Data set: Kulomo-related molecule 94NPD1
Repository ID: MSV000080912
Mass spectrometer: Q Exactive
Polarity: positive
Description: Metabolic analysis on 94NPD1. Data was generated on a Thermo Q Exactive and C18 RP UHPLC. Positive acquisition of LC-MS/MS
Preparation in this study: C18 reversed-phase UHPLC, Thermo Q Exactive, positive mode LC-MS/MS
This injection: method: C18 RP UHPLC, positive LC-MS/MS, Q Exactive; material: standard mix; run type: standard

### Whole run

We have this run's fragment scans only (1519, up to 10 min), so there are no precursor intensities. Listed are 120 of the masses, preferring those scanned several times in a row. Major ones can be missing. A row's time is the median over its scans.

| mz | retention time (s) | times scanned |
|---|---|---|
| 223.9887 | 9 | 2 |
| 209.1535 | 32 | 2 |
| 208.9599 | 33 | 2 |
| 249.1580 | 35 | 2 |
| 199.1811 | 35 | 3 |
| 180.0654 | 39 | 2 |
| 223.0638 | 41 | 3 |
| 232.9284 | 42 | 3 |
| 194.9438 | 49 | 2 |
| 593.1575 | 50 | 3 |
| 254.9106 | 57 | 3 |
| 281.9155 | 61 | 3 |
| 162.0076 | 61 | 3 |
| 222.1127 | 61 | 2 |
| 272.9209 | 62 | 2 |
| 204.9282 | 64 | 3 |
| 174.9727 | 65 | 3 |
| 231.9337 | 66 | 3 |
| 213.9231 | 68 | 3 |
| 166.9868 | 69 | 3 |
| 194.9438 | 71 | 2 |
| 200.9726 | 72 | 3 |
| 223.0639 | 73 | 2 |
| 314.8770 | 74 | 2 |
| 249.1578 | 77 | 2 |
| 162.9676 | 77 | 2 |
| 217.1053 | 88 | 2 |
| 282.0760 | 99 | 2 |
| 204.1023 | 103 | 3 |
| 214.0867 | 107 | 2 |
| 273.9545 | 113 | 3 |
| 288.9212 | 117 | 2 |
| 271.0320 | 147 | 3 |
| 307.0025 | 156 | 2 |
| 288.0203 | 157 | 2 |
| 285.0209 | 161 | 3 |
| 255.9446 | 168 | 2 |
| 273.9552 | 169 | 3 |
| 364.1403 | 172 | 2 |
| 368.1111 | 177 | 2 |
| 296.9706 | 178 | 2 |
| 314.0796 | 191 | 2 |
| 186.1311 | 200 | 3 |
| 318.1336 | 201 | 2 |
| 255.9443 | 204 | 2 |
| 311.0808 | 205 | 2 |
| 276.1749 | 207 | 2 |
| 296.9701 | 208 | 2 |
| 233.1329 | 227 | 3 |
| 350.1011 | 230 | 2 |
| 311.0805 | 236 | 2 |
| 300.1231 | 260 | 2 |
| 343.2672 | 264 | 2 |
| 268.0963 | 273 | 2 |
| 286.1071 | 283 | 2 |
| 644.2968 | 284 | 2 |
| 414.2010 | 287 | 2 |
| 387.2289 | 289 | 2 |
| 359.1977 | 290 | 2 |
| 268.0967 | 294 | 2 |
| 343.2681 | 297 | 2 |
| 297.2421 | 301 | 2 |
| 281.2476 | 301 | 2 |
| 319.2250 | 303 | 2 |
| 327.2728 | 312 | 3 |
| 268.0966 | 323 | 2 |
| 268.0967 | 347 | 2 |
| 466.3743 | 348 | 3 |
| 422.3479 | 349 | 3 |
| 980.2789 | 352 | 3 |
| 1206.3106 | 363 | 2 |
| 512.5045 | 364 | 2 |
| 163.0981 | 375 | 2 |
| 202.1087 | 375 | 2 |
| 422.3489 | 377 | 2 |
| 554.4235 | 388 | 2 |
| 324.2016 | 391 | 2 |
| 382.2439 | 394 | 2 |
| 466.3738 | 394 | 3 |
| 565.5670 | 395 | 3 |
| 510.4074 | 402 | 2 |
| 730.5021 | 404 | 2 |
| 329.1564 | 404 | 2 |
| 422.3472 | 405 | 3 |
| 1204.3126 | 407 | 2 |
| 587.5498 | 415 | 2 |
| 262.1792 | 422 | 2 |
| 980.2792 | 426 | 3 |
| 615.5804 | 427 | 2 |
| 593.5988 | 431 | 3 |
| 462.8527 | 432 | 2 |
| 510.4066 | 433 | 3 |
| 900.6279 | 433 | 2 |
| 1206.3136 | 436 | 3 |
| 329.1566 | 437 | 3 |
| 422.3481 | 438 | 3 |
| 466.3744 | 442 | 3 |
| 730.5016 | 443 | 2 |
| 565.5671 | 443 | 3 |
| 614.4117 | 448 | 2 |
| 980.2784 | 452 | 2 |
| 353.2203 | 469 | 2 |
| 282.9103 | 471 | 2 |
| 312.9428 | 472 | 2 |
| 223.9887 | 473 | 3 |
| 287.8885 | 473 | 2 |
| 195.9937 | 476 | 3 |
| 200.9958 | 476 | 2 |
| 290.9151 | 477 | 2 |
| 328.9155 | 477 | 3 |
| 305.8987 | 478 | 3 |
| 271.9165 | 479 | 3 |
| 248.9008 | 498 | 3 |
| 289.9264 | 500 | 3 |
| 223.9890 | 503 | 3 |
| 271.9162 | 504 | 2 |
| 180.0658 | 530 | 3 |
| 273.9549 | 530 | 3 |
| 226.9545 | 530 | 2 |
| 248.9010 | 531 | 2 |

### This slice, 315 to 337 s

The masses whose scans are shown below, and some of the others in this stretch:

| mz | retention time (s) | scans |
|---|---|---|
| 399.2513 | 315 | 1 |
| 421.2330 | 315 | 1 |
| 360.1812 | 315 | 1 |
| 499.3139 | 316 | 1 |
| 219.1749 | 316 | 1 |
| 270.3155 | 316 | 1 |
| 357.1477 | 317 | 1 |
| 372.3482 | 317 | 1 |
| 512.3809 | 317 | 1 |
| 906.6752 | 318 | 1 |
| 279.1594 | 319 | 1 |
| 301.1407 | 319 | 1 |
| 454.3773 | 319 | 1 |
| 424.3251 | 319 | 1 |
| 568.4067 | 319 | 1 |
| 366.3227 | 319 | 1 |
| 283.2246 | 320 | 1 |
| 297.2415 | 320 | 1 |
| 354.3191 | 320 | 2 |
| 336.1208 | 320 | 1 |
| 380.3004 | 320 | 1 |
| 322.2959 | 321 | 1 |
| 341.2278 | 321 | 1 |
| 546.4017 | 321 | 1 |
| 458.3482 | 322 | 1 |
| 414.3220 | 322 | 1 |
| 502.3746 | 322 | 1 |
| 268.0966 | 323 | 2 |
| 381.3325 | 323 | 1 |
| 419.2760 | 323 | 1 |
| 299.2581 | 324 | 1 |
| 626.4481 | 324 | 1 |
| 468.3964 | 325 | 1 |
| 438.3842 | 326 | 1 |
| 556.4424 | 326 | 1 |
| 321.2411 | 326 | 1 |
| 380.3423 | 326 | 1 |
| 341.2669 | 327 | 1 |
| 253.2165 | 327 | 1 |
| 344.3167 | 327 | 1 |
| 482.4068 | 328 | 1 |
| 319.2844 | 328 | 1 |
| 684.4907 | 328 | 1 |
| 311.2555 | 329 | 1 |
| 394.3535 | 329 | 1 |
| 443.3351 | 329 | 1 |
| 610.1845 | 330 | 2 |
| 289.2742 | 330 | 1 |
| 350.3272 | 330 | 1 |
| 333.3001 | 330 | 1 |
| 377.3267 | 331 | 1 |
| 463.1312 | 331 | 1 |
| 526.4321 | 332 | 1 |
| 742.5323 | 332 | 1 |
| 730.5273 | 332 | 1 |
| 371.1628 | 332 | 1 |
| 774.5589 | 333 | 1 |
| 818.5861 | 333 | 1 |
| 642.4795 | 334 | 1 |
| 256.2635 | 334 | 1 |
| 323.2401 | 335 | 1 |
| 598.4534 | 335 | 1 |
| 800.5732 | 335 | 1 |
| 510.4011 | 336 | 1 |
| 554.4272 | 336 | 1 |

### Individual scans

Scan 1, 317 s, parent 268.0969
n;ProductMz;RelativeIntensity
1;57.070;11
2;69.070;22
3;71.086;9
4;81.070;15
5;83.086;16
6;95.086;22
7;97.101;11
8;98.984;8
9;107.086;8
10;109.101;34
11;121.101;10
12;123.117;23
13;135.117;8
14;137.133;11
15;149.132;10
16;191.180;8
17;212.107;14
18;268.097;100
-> Tentative composition C16H14NO3+. This spectrum alone may not be enough to confirm it.

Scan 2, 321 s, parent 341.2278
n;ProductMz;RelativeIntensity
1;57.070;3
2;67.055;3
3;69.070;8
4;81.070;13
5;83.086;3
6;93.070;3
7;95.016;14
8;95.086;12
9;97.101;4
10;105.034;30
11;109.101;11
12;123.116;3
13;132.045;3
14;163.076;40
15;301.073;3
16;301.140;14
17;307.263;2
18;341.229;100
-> Small ions: 123.116 C9H15+, 109.101 C8H13+, 97.101 C7H13+, 95.086 C7H11+, 93.070 C7H9+, 83.086 C6H11+, 81.070 C6H9+, 69.070 C5H9+, 67.055 C5H7+, 57.070 C4H9+.

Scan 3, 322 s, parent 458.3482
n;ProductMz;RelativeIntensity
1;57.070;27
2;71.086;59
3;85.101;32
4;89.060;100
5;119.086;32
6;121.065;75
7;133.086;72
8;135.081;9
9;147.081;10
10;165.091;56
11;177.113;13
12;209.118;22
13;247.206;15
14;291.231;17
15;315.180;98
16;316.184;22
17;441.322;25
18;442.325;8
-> Ion C25H48NO6+, likely [M+NH4]+ of C25H44O6; structure open. Likely class: Benzene and substituted derivatives.
Ranked candidates for C25H44O6 [M+NH4]+: CCCCCCC(C)(C)c1ccc(OCCOCCOCCOCCOCCO)cc1 (0.28); CCCCCCCCCc1ccc(OCCOCCOCCOCCOCCO)cc1 (0.14); none of these (0.58)
Annotated peaks: 57.070 C4H9+; 71.086 C5H11+; 85.101 C6H13+; 119.086 C9H11+; 121.065 C8H9O+; 135.081 C9H11O+; 147.081 C10H11O+; 165.091 C10H13O2+; 209.118 C12H17O3+; 247.206 C17H27O+; 315.180 C16H27O6+ (C9H21N lost); 441.322 C25H45O6+ (NH3 lost)

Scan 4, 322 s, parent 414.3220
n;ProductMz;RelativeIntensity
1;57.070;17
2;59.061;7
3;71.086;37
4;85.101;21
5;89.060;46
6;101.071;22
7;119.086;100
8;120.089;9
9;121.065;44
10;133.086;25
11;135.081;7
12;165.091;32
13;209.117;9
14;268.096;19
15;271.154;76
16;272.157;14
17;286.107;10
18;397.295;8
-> [M+NH4]+ of C23H40O5; a weak lead is nonoxynol 4, CCCCCCCCCc1ccc(OCCOCCOCCOCCO)cc1 or something close to it.
Annotated peaks: 57.070 C4H9+; 71.086 C5H11+; 85.101 C6H13+; 119.086 C9H11+; 121.065 C8H9O+; 135.081 C9H11O+; 165.091 C10H13O2+; 209.117 C12H17O3+; 271.154 C14H23O5+ (C9H21N lost); 397.295 C23H41O5+ (NH3 lost)

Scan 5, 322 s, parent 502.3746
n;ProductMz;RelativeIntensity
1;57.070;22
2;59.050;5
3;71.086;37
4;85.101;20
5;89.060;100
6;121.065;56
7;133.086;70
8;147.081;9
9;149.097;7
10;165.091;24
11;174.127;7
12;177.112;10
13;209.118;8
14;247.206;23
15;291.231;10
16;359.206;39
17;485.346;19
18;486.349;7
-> Ion C27H52NO7+, likely [M+NH4]+ of C27H48O7; structure open. Likely class: Benzene and substituted derivatives.
Ranked candidates for C27H48O7 [M+NH4]+: CCCCCCC(C)(C)c1ccc(OCCOCCOCCOCCOCCOCCO)cc1 (0.21); CCCCCCCCCc1ccc(OCCOCCOCCOCCOCCOCCO)cc1 (0.14); none of these (0.65)
Annotated peaks: 57.070 C4H9+; 59.050 C3H7O+; 71.086 C5H11+; 85.101 C6H13+; 121.065 C8H9O+; 147.081 C10H11O+; 149.097 C10H13O+; 165.091 C10H13O2+; 174.127 C12H16N+; 209.118 C12H17O3+; 247.206 C17H27O+; 359.206 C18H31O7+ (C9H21N lost); 485.346 C27H49O7+ (NH3 lost)

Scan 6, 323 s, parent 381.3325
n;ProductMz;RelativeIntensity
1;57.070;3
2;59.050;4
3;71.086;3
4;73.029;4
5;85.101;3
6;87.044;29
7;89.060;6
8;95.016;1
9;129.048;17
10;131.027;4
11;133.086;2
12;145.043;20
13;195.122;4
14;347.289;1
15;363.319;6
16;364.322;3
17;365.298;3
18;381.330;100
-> Small ions: 89.060 C4H9O2+, 87.044 C4H7O2+, 85.101 C6H13+, 73.029 C3H5O2+, 71.086 C5H11+, 59.050 C3H7O+, 57.070 C4H9+. Possible markers: 89.060 (polyethylene glycol unit).

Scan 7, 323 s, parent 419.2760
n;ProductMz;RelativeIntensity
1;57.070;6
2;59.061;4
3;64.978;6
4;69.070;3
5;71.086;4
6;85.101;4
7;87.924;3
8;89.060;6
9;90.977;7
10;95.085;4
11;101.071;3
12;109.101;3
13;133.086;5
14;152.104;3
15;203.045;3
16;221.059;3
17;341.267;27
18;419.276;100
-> Elutes with scan 4, and the two masses fit one molecule, C23H40O5, as [M+NH4]+ there and [M+Na]+ here. That would make the ion C23H40NaO5+.

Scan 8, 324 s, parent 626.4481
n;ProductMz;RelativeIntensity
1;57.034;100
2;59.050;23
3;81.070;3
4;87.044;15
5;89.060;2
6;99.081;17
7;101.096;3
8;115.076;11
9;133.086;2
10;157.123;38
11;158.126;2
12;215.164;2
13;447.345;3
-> Ion C31H64NO11+, likely [M+NH4]+ of C31H60O11; structure open.
Annotated peaks: 57.034 C3H5O+; 59.050 C3H7O+; 87.044 C4H7O2+; 99.081 C6H11O+; 115.076 C6H11O2+; 157.123 C9H17O2+

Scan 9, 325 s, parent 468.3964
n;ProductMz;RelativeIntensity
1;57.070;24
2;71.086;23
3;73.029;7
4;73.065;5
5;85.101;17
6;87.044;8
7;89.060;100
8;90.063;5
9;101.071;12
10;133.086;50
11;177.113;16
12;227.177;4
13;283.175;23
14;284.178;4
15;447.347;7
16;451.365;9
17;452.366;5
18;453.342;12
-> Small ions: 101.071 C4H9N2O+, 89.060 C4H9O2+, 87.044 C4H7O2+, 85.101 C6H13+, 73.029 C3H5O2+, 71.086 C5H11+, 57.070 C4H9+. Possible markers: 89.060 (polyethylene glycol unit).

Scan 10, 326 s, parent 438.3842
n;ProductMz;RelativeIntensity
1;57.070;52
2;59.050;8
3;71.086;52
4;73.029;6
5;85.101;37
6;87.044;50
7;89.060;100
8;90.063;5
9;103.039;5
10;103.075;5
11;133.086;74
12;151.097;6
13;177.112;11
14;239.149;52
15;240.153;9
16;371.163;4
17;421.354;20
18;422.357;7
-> Small ions: 103.039 C4H7O3+, 89.060 C4H9O2+, 87.044 C4H7O2+, 85.101 C6H13+, 73.029 C3H5O2+, 71.086 C5H11+, 59.050 C3H7O+, 57.070 C4H9+. Possible markers: 89.060 (polyethylene glycol unit).

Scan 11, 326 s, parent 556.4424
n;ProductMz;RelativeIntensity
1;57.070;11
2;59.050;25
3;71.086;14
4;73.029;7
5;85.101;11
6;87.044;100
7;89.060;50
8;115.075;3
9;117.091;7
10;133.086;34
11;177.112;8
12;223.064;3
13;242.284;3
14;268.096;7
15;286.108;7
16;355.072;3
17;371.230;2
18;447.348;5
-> [M+NH4]+ of C28H58O9; a weak lead is Octaethylene glycol monododecyl ether, CCCCCCCCCCCCOCCOCCOCCOCCOCCOCCOCCOCCO or something close to it. Likely class: Organooxygen compounds.
Annotated peaks: 57.070 C4H9+; 59.050 C3H7O+; 71.086 C5H11+; 73.029 C3H5O2+; 85.101 C6H13+; 87.044 C4H7O2+; 89.060 C4H9O2+; 117.091 C6H13O2+; 133.086 C6H13O3+; 177.112 C8H17O4+

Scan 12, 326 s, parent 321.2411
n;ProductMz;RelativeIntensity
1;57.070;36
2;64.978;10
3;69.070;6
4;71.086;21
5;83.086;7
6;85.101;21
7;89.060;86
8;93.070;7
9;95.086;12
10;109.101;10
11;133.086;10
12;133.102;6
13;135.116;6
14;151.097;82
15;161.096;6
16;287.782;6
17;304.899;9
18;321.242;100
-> Ion C18H34NaO3+, likely [M+Na]+ of C18H34O3; structure open. Likely class: Fatty Acyls. This ion alone may not settle the call.
Annotated peaks: 57.070 C4H9+; 69.070 C5H9+; 71.086 C5H11+; 83.086 C6H11+; 85.101 C6H13+; 93.070 C7H9+; 95.086 C7H11+; 109.101 C8H13+; 133.102 C10H13+; 321.242 precursor

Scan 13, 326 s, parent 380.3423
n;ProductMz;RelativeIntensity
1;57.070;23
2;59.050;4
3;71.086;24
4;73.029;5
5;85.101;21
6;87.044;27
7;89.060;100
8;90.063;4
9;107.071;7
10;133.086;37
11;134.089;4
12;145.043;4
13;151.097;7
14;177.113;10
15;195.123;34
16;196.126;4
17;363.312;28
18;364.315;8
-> Small ions: 107.071 C4H11O3+, 89.060 C4H9O2+, 87.044 C4H7O2+, 85.101 C6H13+, 73.029 C3H5O2+, 71.086 C5H11+, 57.070 C4H9+. Possible markers: 89.060 (polyethylene glycol unit).

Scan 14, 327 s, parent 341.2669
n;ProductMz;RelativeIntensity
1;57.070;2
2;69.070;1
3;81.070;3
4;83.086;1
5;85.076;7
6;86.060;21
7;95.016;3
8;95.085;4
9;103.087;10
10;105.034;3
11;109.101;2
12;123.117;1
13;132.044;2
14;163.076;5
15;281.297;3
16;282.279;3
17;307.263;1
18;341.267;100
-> Tentative composition C18H38NaO4+. This ion alone may not settle the call.

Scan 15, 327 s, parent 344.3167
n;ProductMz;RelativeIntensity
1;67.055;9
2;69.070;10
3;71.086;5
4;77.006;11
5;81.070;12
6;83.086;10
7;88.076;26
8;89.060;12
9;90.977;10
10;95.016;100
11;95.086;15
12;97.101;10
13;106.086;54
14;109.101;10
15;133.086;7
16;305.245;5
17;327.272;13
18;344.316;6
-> Tentative composition C20H42NO3+.
Ranked candidates for C20H41NO3 [M+H]+: 2-(2-aminoethoxy)ethyl hexadecanoate, CCCCCCCCCCCCCCCC(=O)OCCOCCN (0.04); N-(2,2-diethoxyethyl)tetradecanamide, CCCCCCCCCCCCCC(=O)NCC(OCC)OCC (0.04); N,N-bis(2-hydroxyethyl)hexadecanamide, CCCCCCCCCCCCCCCC(=O)N(CCO)CCO (0.04); none of these (0.88)
Annotated peaks: 67.055 C5H7+; 69.070 C5H9+; 71.086 C5H11+; 81.070 C6H9+; 83.086 C6H11+; 88.076 C4H10NO+; 95.086 C7H11+; 97.101 C7H13+; 106.086 C4H12NO2+; 109.101 C8H13+; 344.316 precursor

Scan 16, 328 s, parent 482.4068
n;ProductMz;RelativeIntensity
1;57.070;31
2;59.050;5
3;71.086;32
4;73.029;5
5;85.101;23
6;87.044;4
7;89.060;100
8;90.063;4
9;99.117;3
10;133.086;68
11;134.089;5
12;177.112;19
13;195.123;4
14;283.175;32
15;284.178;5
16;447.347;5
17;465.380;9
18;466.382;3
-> Ion C25H56NO7+, likely [M+NH4]+ of C25H52O7; structure open. Likely class: Organooxygen compounds.
Ranked candidates for C25H52O7 [M+NH4]+: CCCCCCCCCCCCCOCCOCCOCCOCCOCCOCCO (0.28); CCCCCCCCCCCC(C)OCCOCCOCCOCCOCCOCCO (in silico) (0.06); none of these (0.66)
Annotated peaks: 57.070 C4H9+; 59.050 C3H7O+; 71.086 C5H11+; 73.029 C3H5O2+; 85.101 C6H13+; 195.123 C8H19O5+; 283.175 C12H27O7+ (C13H29N lost); 465.380 C25H53O7+ (NH3 lost)

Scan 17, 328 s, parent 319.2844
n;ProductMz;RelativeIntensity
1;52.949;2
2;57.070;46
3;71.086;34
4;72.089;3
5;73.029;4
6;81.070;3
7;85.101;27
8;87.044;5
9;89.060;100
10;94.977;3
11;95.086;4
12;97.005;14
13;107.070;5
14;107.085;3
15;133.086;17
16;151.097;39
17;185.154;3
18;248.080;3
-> [M+H]+, C18H38O4, CCCCCCCCCCCCOCCOCCOCCO, Triethylene Glycol Monododecyl Ether [level 2] Branching and double-bond position are not determined by this spectrum.
Annotated peaks: 57.070 C4H9+; 71.086 C5H11+; 85.101 C6H13+; 107.070 C4H11O3+; 151.097 C6H15O4+ (C12H24 lost)

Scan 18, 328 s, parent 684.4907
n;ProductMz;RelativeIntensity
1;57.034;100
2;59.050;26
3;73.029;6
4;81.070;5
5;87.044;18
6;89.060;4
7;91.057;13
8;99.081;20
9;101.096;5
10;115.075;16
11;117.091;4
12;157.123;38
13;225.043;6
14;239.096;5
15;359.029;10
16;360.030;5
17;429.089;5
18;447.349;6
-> Tentative composition C34H70NO12+.
Annotated peaks: 57.034 C3H5O+; 59.050 C3H7O+; 73.029 C3H5O2+; 81.070 C6H9+; 87.044 C4H7O2+; 89.060 C4H9O2+; 99.081 C6H11O+; 101.096 C6H13O+; 115.075 C6H11O2+; 117.091 C6H13O2+; 157.123 C9H17O2+

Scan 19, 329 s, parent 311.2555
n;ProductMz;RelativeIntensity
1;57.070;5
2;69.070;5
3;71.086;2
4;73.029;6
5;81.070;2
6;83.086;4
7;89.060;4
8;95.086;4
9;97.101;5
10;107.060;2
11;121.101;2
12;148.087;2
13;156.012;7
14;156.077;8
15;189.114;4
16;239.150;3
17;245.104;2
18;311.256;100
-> Ion C17H36NaO3+, likely [M+Na]+ of C17H36O3; structure open. Likely class: Organooxygen compounds. This ion alone may not settle the call.
Annotated peaks: 57.070 C4H9+; 69.070 C5H9+; 71.086 C5H11+; 73.029 C3H5O2+; 81.070 C6H9+; 83.086 C6H11+; 95.086 C7H11+; 97.101 C7H13+; 121.101 C9H13+; 311.256 precursor

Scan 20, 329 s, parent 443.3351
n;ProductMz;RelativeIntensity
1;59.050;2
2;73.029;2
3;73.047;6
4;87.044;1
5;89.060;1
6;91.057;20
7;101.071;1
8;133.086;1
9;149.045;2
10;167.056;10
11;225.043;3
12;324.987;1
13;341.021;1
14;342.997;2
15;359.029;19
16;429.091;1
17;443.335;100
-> Likely siloxane background ion.

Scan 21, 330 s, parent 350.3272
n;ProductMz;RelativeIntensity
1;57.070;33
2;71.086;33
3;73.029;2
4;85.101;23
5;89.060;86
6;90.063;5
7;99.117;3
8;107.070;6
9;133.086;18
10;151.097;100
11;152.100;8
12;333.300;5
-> [M+NH4]+ of C19H40O4; a weak lead is 2-[2-(2-tridecoxyethoxy)ethoxy]ethanol, CCCCCCCCCCCCCOCCOCCOCCO or something close to it. Likely class: Organooxygen compounds.
Annotated peaks: 57.070 C4H9+; 71.086 C5H11+; 85.101 C6H13+; 107.070 C4H11O3+; 151.097 C6H15O4+ (C13H29N lost); 333.300 C19H41O4+ (NH3 lost)

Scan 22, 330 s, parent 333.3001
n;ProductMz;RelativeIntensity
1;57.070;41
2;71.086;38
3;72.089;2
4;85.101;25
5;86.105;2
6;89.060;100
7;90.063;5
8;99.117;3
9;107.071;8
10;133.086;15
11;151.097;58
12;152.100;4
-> Comes out with scan 21, and the two masses fit one molecule, C19H40O4, as [M+NH4]+ there and [M+H]+ here. [M+H]+ of C19H40O4; a weak lead is 2-[2-(2-tridecoxyethoxy)ethoxy]ethanol, CCCCCCCCCCCCCOCCOCCOCCO or something close to it. Likely class: Organooxygen compounds.
Annotated peaks: 57.070 C4H9+; 71.086 C5H11+; 85.101 C6H13+; 107.071 C4H11O3+; 151.097 C6H15O4+ (C13H26 lost)

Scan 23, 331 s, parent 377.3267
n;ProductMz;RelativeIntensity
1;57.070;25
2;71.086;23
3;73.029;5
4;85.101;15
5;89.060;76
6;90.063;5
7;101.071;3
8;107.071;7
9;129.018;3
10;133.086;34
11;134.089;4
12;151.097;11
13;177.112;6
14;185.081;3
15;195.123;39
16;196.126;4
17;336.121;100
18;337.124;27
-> Ion C21H45O5+, likely [M+H]+ of C21H44O5; structure open. Likely class: Organooxygen compounds.
Ranked candidates for C21H44O5 [M+H]+: 2-[2-[2-(2-tridecoxyethoxy)ethoxy]ethoxy]ethanol, CCCCCCCCCCCCCOCCOCCOCCOCCO (0.46); 2-[2-[2-[2-(11-methyldodecoxy)ethoxy]ethoxy]ethoxy]ethanol, CC(C)CCCCCCCCCCOCCOCCOCCOCCO (0.04); none of these (0.50)
Annotated peaks: 57.070 C4H9+; 71.086 C5H11+; 73.029 C3H5O2+; 85.101 C6H13+; 107.071 C4H11O3+; 151.097 C6H15O4+; 195.123 C8H19O5+ (C13H26 lost)

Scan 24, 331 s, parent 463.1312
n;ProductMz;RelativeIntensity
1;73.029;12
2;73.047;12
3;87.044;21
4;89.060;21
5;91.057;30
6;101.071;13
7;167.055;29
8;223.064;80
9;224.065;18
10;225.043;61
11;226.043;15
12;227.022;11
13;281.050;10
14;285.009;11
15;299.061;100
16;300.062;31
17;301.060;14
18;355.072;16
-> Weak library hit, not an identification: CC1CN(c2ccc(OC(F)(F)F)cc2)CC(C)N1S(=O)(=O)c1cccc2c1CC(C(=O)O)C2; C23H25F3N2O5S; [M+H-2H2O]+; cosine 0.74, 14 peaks. Small ions: 101.071 C4H9N2O+, 89.060 C4H9O2+, 87.044 C4H7O2+, 73.029 C3H5O2+. Possible markers: 89.060 (polyethylene glycol unit).

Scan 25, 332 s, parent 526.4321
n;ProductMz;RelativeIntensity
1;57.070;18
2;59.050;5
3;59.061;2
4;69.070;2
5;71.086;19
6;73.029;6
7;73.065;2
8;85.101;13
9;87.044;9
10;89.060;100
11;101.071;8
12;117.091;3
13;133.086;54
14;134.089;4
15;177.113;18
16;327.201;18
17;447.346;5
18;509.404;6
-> [M+NH4]+ of C27H56O8; a weak lead is CCCCCCCCCCCCCOCCOCCOCCOCCOCCOCCOCCO or something close to it. Likely class: Organooxygen compounds.
Annotated peaks: 57.070 C4H9+; 59.050 C3H7O+; 71.086 C5H11+; 73.029 C3H5O2+; 85.101 C6H13+; 87.044 C4H7O2+; 327.201 C14H31O8+ (C13H29N lost); 509.404 C27H57O8+ (NH3 lost)

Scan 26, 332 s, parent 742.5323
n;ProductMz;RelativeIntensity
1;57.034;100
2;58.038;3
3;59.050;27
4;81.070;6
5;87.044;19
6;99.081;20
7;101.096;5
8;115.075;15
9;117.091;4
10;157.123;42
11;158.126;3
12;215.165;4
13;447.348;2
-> Small ions: 87.044 C4H7O2+, 81.070 C6H9+, 59.050 C3H7O+, 57.034 C3H5O+.

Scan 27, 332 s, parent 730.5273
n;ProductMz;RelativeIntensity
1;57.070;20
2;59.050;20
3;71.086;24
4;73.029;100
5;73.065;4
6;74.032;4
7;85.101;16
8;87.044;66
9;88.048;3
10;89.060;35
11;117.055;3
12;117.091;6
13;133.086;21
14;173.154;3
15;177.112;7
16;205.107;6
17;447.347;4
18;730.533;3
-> Small ions: 89.060 C4H9O2+, 87.044 C4H7O2+, 85.101 C6H13+, 73.029 C3H5O2+, 71.086 C5H11+, 59.050 C3H7O+, 57.070 C4H9+. Possible markers: 89.060 (polyethylene glycol unit).

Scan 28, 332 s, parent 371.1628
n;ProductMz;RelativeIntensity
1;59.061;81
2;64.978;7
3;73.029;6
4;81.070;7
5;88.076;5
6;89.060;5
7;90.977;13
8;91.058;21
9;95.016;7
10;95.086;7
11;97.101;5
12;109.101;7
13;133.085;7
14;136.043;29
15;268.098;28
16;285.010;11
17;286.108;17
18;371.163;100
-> Small ions: 109.101 C8H13+, 97.101 C7H13+, 95.086 C7H11+, 89.060 C4H9O2+, 88.076 C4H10NO+, 81.070 C6H9+, 73.029 C3H5O2+, 59.061 C2H7N2+.

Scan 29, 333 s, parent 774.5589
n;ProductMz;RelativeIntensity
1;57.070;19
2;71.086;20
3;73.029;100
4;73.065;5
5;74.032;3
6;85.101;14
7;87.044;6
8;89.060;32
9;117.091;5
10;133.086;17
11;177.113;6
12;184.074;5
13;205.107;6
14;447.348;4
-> Tentative composition C38H80NO14+.
Ranked candidates for C38H76O14 [M+NH4]+: CCCCCCCCCCCCCOCCOCCOCCOCCOCCOCCOCCOCCOCCOCCOCCOCCOC=O (in silico) (0.08); CCCCCCCCCCCCCOCCOCCOCCOCCOCCOCCOCCOCCOCCOCCOCCOCCC(=O)O (0.04); none of these (0.88)
Annotated peaks: 57.070 C4H9+; 71.086 C5H11+; 73.029 C3H5O2+; 73.065 C4H9O+; 85.101 C6H13+; 87.044 C4H7O2+; 89.060 C4H9O2+; 117.091 C6H13O2+; 133.086 C6H13O3+; 177.113 C8H17O4+; 205.107 C9H17O5+

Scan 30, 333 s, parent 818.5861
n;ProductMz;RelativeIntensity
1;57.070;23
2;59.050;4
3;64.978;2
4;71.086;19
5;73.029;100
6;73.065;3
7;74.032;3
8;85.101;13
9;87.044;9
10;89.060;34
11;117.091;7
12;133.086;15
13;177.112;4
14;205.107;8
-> Tentative composition C40H84NO15+.
Ranked candidates for C40H80O15 [M+NH4]+: CCCCCCCCCCCCOCCOCCOCCOCCOCCOCCOCCOCCOCCOCCOCCOCCOCCC(=O)OC (0.06); CCCCCCCCCCCCCOCCOCCOCCOCCOCCOCCOCCOCCOCCOCCOCCOCCOCCC(=O)O (0.04); none of these (0.90)
Annotated peaks: 57.070 C4H9+; 71.086 C5H11+; 73.029 C3H5O2+; 85.101 C6H13+; 87.044 C4H7O2+; 89.060 C4H9O2+; 117.091 C6H13O2+; 133.086 C6H13O3+; 205.107 C9H17O5+

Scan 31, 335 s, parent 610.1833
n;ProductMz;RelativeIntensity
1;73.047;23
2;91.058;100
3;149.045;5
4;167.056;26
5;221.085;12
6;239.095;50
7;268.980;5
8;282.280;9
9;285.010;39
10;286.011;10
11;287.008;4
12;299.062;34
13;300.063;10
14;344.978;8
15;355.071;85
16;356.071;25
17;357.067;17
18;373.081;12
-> Likely siloxane background ion.

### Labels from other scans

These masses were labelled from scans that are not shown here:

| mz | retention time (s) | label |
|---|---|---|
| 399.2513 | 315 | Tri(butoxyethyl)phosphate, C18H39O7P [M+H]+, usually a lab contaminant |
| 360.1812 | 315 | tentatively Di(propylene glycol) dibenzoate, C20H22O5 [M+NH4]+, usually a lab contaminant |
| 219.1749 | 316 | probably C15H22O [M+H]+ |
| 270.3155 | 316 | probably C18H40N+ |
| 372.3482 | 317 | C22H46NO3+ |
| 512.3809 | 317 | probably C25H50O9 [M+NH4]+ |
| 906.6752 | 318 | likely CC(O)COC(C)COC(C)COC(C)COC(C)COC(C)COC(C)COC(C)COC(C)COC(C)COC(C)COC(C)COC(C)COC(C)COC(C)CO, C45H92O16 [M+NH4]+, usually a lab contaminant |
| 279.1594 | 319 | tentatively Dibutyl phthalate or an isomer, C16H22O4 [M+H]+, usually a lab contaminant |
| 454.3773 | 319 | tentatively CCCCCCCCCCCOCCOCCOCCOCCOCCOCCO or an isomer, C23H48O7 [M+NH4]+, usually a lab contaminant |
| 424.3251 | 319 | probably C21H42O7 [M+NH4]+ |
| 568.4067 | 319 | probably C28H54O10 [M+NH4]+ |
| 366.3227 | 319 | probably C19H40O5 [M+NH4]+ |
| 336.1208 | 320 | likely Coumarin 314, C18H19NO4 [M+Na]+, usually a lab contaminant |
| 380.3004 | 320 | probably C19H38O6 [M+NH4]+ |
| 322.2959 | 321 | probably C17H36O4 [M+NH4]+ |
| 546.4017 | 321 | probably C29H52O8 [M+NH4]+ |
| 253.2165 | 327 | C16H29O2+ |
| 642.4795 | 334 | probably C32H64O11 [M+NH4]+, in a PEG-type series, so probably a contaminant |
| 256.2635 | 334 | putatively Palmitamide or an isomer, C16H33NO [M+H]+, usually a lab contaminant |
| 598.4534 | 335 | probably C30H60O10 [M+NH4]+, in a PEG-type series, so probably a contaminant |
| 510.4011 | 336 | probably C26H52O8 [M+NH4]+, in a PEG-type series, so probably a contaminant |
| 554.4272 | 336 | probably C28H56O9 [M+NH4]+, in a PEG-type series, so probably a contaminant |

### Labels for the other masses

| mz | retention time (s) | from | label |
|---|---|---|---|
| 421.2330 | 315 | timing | probably [M+Na]+ of the molecule that gives 399.2513 (Tri(butoxyethyl)phosphate), usually a lab contaminant |
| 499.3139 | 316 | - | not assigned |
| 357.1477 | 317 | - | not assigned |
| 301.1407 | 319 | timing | probably [M+Na]+ of the molecule that gives 279.1594 (tentatively Dibutyl phthalate or an isomer), usually a lab contaminant |
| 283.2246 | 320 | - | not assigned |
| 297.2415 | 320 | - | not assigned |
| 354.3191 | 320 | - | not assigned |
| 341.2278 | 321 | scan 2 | not assigned |
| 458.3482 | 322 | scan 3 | probably C25H44O6 [M+NH4]+ |
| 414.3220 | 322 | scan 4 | tentatively nonoxynol 4 or an isomer, C23H40O5 [M+NH4]+, usually a lab contaminant |
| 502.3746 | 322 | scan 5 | probably C27H48O7 [M+NH4]+ |
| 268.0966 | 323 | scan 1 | tentatively C16H14NO3+ |
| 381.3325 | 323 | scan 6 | not assigned |
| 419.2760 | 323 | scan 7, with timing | probably [M+Na]+ of the molecule that gives 414.3220 (tentatively nonoxynol 4 or an isomer), usually a lab contaminant |
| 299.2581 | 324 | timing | probably [M+H]+ of the molecule that gives 321.2411 (C18H34O3) |
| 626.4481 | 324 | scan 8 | probably C31H60O11 [M+NH4]+ |
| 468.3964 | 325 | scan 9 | not assigned |
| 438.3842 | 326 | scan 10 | not assigned |
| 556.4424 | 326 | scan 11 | tentatively Octaethylene glycol monododecyl ether or an isomer, C28H58O9 [M+NH4]+, usually a lab contaminant |
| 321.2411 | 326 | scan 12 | probably C18H34O3 [M+Na]+ |
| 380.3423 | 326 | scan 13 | not assigned |
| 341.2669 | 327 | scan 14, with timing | probably [M+Na]+ of the molecule that gives 319.2844 (putatively Triethylene Glycol Monododecyl Ether or an isomer), usually a lab contaminant |
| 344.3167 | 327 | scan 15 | tentatively C20H42NO3+ |
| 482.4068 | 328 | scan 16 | probably C25H52O7 [M+NH4]+ |
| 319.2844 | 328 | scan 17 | putatively Triethylene Glycol Monododecyl Ether or an isomer, C18H38O4 [M+H]+, usually a lab contaminant |
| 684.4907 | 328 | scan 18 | tentatively C34H70NO12+ |
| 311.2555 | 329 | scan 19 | probably C17H36O3 [M+Na]+ |
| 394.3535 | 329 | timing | probably [M+NH4]+ of the molecule that gives 377.3267 (C21H44O5) |
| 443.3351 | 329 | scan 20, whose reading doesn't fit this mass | not assigned |
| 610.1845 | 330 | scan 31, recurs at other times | probably a siloxane background ion (perhaps background, or a peak's tail) |
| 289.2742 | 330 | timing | probably [M+H]+ of the molecule that gives 311.2555 (C17H36O3) |
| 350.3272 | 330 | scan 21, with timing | probably [M+NH4]+ of the molecule that gives 333.3001 (tentatively 2-[2-(2-tridecoxyethoxy)ethoxy]ethanol or an isomer), usually a lab contaminant |
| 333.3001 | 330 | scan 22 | tentatively 2-[2-(2-tridecoxyethoxy)ethoxy]ethanol or an isomer, C19H40O4 [M+H]+, usually a lab contaminant |
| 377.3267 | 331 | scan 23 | probably C21H44O5 [M+H]+ |
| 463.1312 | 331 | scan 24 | not assigned |
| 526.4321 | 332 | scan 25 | tentatively CCCCCCCCCCCCCOCCOCCOCCOCCOCCOCCOCCO or an isomer, C27H56O8 [M+NH4]+, usually a lab contaminant |
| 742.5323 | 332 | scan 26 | not assigned |
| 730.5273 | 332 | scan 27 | not assigned |
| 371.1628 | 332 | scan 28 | not assigned |
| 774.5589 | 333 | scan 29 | tentatively C38H80NO14+ |
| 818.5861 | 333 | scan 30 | tentatively C40H84NO15+ |
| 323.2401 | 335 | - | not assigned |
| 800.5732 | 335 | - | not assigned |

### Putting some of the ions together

- At 315 s, 2 masses probably come from one molecule, Tri(butoxyethyl)phosphate (C18H39O7P), usually a lab contaminant: 399.2513 [M+H]+ and 421.2330 [M+Na]+.
- At 319 s, 2 masses probably come from one molecule, tentatively Dibutyl phthalate or an isomer (C16H22O4), usually a lab contaminant: 279.1594 [M+H]+ and 301.1407 [M+Na]+.
- At 322 s, 2 masses probably come from one molecule, tentatively nonoxynol 4 or an isomer (C23H40O5), usually a lab contaminant: 414.3220 [M+NH4]+ and 419.2760 [M+Na]+.
- At 326 s, 2 masses probably come from one molecule, C18H34O3: 321.2411 [M+Na]+ and 299.2581 [M+H]+.
- At 328 s, 2 masses probably come from one molecule, putatively Triethylene Glycol Monododecyl Ether or an isomer (C18H38O4), usually a lab contaminant: 319.2844 [M+H]+ and 341.2669 [M+Na]+.
- At 329 s, 2 masses probably come from one molecule, C17H36O3: 311.2555 [M+Na]+ and 289.2742 [M+H]+.
- At 330 s, 2 masses probably come from one molecule, tentatively 2-[2-(2-tridecoxyethoxy)ethoxy]ethanol or an isomer (C19H40O4), usually a lab contaminant: 333.3001 [M+H]+ and 350.3272 [M+NH4]+.
- At 331 s, 2 masses probably come from one molecule, C21H44O5: 377.3267 [M+H]+ and 394.3535 [M+NH4]+.